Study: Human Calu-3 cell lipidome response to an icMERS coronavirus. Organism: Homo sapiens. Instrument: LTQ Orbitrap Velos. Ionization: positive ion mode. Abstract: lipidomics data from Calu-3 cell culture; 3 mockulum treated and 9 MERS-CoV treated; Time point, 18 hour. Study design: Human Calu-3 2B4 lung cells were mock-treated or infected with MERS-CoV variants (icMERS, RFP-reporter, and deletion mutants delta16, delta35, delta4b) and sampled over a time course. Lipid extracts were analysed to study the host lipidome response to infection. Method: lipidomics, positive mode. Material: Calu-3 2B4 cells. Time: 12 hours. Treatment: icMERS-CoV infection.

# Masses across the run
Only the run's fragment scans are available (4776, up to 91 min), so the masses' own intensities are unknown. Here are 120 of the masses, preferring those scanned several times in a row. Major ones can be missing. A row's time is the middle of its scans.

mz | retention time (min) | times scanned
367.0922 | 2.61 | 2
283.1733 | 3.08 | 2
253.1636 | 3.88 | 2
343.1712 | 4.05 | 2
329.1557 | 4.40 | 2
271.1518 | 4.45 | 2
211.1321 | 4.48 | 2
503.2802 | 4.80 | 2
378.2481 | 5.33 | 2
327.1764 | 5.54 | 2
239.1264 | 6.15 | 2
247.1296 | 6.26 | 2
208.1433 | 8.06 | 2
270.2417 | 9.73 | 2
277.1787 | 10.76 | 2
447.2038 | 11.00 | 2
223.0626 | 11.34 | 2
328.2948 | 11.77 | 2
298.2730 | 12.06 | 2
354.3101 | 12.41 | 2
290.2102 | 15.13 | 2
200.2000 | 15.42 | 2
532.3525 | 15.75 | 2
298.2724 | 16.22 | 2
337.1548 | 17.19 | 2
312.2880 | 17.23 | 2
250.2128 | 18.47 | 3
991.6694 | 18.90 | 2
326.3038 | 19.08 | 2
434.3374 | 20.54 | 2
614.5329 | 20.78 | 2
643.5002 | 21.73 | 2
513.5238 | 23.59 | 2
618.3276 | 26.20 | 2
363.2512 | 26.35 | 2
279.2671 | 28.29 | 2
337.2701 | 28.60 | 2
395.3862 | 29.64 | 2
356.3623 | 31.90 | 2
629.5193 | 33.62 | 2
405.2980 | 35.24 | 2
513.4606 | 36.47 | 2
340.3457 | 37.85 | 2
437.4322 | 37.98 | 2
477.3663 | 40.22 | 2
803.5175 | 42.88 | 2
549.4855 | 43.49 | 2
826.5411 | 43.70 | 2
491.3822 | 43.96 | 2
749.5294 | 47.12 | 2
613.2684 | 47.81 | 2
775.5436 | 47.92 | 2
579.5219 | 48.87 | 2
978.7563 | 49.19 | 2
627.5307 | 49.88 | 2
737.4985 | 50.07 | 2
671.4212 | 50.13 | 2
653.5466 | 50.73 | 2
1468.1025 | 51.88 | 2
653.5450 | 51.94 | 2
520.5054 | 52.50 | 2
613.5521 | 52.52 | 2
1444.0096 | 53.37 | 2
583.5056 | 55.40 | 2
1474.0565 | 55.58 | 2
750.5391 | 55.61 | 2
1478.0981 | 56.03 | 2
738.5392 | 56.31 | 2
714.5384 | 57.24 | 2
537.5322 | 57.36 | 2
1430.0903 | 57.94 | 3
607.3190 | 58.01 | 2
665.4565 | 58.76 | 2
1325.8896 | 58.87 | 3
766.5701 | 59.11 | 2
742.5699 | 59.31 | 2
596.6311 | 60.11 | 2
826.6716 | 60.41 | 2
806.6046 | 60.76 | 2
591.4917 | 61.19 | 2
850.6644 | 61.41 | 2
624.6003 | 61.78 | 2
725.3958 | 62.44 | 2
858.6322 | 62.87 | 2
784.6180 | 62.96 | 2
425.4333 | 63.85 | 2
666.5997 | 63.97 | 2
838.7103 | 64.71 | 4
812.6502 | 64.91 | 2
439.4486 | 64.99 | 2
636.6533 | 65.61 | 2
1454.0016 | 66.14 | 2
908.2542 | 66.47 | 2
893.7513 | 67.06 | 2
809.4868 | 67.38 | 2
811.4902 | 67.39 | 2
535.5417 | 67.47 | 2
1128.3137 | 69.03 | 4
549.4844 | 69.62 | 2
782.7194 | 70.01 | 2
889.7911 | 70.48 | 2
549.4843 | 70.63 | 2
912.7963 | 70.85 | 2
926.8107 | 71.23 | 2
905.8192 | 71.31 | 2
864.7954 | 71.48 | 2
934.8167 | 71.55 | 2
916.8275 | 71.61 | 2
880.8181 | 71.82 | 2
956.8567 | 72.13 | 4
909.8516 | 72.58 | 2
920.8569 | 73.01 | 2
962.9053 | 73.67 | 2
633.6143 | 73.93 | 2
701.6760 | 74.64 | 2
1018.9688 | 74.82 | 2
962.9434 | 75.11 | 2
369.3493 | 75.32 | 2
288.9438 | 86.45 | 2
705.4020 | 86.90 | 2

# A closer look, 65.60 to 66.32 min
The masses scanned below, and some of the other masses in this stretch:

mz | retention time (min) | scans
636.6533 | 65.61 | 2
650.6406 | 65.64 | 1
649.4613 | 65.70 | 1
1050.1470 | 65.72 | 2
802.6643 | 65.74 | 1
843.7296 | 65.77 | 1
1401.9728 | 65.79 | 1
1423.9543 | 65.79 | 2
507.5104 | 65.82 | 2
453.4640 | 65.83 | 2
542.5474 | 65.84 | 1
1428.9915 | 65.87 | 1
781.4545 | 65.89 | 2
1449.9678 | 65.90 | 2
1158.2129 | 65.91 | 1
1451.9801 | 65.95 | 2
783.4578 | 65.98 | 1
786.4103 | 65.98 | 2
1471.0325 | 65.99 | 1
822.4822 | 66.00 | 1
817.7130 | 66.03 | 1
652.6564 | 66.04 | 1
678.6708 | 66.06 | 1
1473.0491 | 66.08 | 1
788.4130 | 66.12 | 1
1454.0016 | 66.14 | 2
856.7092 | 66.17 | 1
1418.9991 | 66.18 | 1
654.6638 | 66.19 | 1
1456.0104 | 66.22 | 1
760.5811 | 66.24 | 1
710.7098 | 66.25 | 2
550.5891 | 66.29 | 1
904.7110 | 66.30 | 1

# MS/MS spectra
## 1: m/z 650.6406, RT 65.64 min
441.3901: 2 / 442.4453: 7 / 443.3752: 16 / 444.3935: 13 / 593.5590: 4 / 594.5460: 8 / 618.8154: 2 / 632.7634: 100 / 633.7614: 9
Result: Tentative composition C42H84NO3+. This scan alone may not settle the call.

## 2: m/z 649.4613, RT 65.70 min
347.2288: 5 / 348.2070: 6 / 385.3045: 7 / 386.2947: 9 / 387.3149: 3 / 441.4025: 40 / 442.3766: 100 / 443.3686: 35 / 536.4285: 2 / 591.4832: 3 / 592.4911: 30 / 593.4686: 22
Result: Tentative composition C42H64O3P+. The selected precursor is its M+2 isotope peak.

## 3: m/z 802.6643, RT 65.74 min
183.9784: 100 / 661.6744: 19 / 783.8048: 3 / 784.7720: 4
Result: Tentative composition C46H93NO7P+. This scan alone may not settle the call.

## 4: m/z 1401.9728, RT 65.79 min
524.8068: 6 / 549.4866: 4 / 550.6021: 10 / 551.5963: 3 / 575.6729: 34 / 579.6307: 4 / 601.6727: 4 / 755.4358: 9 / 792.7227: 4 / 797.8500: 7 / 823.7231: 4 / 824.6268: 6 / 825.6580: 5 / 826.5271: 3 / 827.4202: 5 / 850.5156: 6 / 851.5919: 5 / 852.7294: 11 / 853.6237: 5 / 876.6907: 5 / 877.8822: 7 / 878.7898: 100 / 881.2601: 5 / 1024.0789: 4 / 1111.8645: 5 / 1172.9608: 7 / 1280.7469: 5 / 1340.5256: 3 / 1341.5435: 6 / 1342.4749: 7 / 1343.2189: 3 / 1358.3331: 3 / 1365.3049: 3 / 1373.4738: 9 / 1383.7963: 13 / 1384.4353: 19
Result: Tentative composition C77H143O17P2+. This ion alone may not settle the call. Some main peaks are unassigned, so the spectrum may be mixed.

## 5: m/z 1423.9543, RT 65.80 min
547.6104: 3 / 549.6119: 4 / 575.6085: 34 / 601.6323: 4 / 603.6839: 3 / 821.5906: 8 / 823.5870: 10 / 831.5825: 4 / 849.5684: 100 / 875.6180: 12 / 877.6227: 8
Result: Tentative composition C77H142NaO17P2+. This scan alone may not settle the call. Some main peaks are unassigned, so the spectrum may be mixed.

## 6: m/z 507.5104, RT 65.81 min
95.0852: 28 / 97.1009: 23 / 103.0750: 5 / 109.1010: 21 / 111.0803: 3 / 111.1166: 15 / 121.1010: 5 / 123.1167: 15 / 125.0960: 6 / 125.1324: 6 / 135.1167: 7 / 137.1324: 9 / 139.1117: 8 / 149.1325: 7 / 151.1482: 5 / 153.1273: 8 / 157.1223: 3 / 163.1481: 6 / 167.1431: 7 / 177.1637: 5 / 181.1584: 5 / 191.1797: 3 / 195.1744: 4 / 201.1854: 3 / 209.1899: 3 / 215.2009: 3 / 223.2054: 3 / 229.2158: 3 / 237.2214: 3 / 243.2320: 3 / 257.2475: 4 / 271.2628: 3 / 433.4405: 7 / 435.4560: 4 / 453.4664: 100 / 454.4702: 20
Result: Tentative composition C34H67O2+.
Peak formulas, by exact mass: 95.0852: C7H11+; 97.1009: C7H13+; 103.0750: C5H11O2+; 109.1010: C8H13+; 111.1166: C8H15+; 121.1010: C9H13+; 123.1167: C9H15+; 125.0960: C8H13O+; 125.1324: C9H17+; 135.1167: C10H15+; 137.1324: C10H17+; 139.1117: C9H15O+; 149.1325: C11H17+; 151.1482: C11H19+; 153.1273: C10H17O+; 163.1481: C12H19+; 167.1431: C11H19O+; 177.1637: C13H21+; 181.1584: C12H21O+; 257.2475: C16H33O2+; 433.4405: C30H57O+ (loss of C4H10O); 453.4664: C30H61O2+ (loss of C4H6)

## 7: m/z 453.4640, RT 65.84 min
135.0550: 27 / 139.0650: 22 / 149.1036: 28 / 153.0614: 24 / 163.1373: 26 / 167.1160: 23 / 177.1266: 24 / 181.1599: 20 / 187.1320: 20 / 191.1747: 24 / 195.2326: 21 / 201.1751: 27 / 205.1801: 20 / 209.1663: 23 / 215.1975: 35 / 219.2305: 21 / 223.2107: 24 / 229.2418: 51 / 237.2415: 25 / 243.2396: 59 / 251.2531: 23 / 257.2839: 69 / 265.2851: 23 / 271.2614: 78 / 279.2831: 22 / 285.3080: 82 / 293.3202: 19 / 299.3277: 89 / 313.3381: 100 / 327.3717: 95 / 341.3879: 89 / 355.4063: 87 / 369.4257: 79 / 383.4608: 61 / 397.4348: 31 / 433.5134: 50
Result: Tentative composition C30H61O2+. Some main peaks are unassigned, so the spectrum may be mixed.

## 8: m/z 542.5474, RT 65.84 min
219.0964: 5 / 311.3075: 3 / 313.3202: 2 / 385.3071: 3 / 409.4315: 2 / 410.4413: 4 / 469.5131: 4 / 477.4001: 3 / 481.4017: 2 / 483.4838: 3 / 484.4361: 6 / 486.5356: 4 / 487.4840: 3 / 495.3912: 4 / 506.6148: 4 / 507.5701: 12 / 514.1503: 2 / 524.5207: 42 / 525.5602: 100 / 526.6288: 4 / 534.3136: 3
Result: Tentative composition C34H72NO3+. This scan alone may not settle the call.

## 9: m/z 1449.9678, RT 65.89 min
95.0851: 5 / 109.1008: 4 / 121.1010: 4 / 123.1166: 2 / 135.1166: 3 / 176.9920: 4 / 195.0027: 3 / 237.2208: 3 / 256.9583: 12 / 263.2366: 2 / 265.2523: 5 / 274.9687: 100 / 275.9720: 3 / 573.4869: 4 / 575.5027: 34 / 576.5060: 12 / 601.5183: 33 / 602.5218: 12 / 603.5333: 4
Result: Tentative composition C79H144NaO17P2+.
Peak formulas, by exact mass: 95.0851: C7H11+; 176.9920: C3H7NaO5P+; 256.9583: C3H8NaO8P2+; 265.2523: C18H33O+; 274.9687: C3H10NaO9P2+

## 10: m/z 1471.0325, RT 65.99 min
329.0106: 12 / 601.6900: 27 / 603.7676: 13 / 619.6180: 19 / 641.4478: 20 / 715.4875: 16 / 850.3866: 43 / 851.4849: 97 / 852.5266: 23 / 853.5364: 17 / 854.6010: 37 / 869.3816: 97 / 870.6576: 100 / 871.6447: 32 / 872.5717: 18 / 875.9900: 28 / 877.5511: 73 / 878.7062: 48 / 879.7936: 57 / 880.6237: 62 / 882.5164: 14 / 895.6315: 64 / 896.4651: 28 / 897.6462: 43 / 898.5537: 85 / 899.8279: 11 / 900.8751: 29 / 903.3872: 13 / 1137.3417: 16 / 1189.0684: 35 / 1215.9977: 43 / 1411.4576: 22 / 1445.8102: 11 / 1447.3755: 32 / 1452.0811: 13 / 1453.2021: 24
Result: Tentative composition C81H150NO17P2+. This scan alone may not settle the call. Some main peaks are unassigned, so the spectrum may be mixed.

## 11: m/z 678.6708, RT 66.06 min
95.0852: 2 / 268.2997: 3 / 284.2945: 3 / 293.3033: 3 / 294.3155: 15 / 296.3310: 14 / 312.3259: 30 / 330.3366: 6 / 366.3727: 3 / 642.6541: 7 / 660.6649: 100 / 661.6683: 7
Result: Tentatively the lipid Cer 44:1;O2 (C44H87NO3, [M+H]+).
Peak formulas, by exact mass: 294.3155: C20H40N+; 296.3310: C20H42N+; 312.3259: C20H42NO+; 330.3366: C20H44NO2+; 642.6541: C44H84NO+ (loss of 2 H2O); 660.6649: C44H86NO2+ (loss of H2O)

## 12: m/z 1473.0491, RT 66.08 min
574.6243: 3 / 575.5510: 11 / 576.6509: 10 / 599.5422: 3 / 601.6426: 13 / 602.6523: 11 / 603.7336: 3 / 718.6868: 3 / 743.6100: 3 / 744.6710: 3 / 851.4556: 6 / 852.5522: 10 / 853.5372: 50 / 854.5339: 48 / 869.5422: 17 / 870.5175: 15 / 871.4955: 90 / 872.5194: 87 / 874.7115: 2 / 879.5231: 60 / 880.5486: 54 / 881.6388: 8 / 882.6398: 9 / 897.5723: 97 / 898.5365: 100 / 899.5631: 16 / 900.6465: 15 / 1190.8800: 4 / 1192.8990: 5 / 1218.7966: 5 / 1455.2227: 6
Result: Tentative composition C81H152NO17P2+. This scan alone may not settle the call. Some main peaks are unassigned, so the spectrum may be mixed.

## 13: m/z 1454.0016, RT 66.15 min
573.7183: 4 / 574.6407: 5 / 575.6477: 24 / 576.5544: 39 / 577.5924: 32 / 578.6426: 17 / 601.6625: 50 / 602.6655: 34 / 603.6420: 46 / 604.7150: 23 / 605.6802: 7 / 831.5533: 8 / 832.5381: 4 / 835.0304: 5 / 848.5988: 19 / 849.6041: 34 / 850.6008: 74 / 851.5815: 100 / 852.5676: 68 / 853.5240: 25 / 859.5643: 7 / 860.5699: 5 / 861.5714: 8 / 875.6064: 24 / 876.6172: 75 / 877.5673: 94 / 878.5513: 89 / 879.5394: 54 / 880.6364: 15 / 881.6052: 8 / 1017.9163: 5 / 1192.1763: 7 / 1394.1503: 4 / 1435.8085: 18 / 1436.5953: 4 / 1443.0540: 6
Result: Tentative composition C81H147O17P2+. This ion alone may not settle the call. Some main peaks are unassigned, so the spectrum may be mixed.

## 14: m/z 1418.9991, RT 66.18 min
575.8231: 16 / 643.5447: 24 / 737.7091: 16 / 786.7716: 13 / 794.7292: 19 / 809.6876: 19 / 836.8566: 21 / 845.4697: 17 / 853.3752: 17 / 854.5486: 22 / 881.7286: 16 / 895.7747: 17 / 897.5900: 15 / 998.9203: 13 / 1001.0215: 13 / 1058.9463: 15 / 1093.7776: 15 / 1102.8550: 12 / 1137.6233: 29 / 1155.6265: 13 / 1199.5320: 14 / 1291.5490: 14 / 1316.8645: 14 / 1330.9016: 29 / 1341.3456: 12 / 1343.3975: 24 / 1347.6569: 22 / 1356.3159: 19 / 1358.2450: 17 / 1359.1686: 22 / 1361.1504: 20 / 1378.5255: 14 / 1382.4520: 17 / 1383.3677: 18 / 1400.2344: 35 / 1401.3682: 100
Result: Tentative composition C77H146NO17P2+. This scan alone may not settle the call. Some main peaks are unassigned, so the spectrum may be mixed.

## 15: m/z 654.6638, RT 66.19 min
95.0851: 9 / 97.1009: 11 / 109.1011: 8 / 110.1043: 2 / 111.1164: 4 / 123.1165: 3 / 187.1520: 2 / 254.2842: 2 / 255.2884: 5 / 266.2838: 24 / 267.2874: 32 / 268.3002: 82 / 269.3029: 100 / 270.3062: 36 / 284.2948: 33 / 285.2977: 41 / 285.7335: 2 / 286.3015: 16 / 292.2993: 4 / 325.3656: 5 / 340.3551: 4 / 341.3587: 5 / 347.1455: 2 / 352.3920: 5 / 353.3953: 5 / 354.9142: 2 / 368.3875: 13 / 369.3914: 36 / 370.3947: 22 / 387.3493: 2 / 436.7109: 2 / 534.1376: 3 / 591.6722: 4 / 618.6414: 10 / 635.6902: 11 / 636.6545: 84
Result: Tentative composition C42H86NO3+. The selected precursor is its M+2 isotope peak.

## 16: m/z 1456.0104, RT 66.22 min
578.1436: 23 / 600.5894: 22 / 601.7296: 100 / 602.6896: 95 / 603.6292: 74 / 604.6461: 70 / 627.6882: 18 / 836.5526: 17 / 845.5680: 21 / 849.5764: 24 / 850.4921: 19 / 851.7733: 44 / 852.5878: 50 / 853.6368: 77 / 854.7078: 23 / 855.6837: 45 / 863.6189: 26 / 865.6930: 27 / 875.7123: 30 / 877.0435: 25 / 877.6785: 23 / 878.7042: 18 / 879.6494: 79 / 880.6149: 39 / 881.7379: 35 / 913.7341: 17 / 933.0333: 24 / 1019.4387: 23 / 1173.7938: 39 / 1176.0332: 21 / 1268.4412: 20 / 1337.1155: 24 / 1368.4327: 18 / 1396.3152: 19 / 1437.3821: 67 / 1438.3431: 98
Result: Tentative composition C81H149O17P2+. This ion alone may not settle the call. Some main peaks are unassigned, so the spectrum may be mixed.

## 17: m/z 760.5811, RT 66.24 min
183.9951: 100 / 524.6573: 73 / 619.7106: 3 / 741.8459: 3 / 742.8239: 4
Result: Likely the lipid PC 34:1 (C42H82NO8P, [M+H]+).

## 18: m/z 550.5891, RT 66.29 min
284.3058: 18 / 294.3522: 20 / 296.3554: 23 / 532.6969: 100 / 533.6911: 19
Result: Reads as inorganic or metal-containing ion.

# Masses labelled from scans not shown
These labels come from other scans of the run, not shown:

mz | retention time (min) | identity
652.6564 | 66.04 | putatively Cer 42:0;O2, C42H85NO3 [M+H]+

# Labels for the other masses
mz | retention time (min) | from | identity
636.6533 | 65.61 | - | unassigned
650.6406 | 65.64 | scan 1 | tentatively C42H84NO3+
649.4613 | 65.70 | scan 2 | perhaps an isotope peak of C42H64O3P+
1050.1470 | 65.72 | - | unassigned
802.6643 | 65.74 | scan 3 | tentatively C46H93NO7P+
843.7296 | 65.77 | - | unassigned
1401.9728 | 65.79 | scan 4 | tentatively C77H143O17P2+ (the spectrum may be mixed)
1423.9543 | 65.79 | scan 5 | tentatively C77H142NaO17P2+ (the spectrum may be mixed)
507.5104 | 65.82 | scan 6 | tentatively C34H67O2+
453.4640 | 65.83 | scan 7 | tentatively C30H61O2+ (the spectrum may be mixed)
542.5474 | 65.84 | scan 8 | tentatively C34H72NO3+
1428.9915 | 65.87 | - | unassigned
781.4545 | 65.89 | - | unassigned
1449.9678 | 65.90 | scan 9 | tentatively C79H144NaO17P2+
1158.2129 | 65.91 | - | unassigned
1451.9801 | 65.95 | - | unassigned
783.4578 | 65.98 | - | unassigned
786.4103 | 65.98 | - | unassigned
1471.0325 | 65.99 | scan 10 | tentatively C81H150NO17P2+ (the spectrum may be mixed)
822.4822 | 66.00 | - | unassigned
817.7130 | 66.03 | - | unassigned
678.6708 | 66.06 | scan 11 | tentatively Cer 44:1;O2, C44H87NO3 [M+H]+
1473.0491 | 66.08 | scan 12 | tentatively C81H152NO17P2+ (the spectrum may be mixed)
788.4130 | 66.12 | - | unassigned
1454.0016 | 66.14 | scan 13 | tentatively C81H147O17P2+ (the spectrum may be mixed)
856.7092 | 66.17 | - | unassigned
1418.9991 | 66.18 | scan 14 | tentatively C77H146NO17P2+ (the spectrum may be mixed)
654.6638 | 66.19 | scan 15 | perhaps an isotope peak of C42H86NO3+
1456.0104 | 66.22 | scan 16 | tentatively C81H149O17P2+ (the spectrum may be mixed)
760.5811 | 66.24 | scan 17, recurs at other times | likely PC 34:1, C42H82NO8P [M+H]+ (perhaps background, or a peak's tail)
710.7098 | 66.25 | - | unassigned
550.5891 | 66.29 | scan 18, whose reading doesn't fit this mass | unassigned
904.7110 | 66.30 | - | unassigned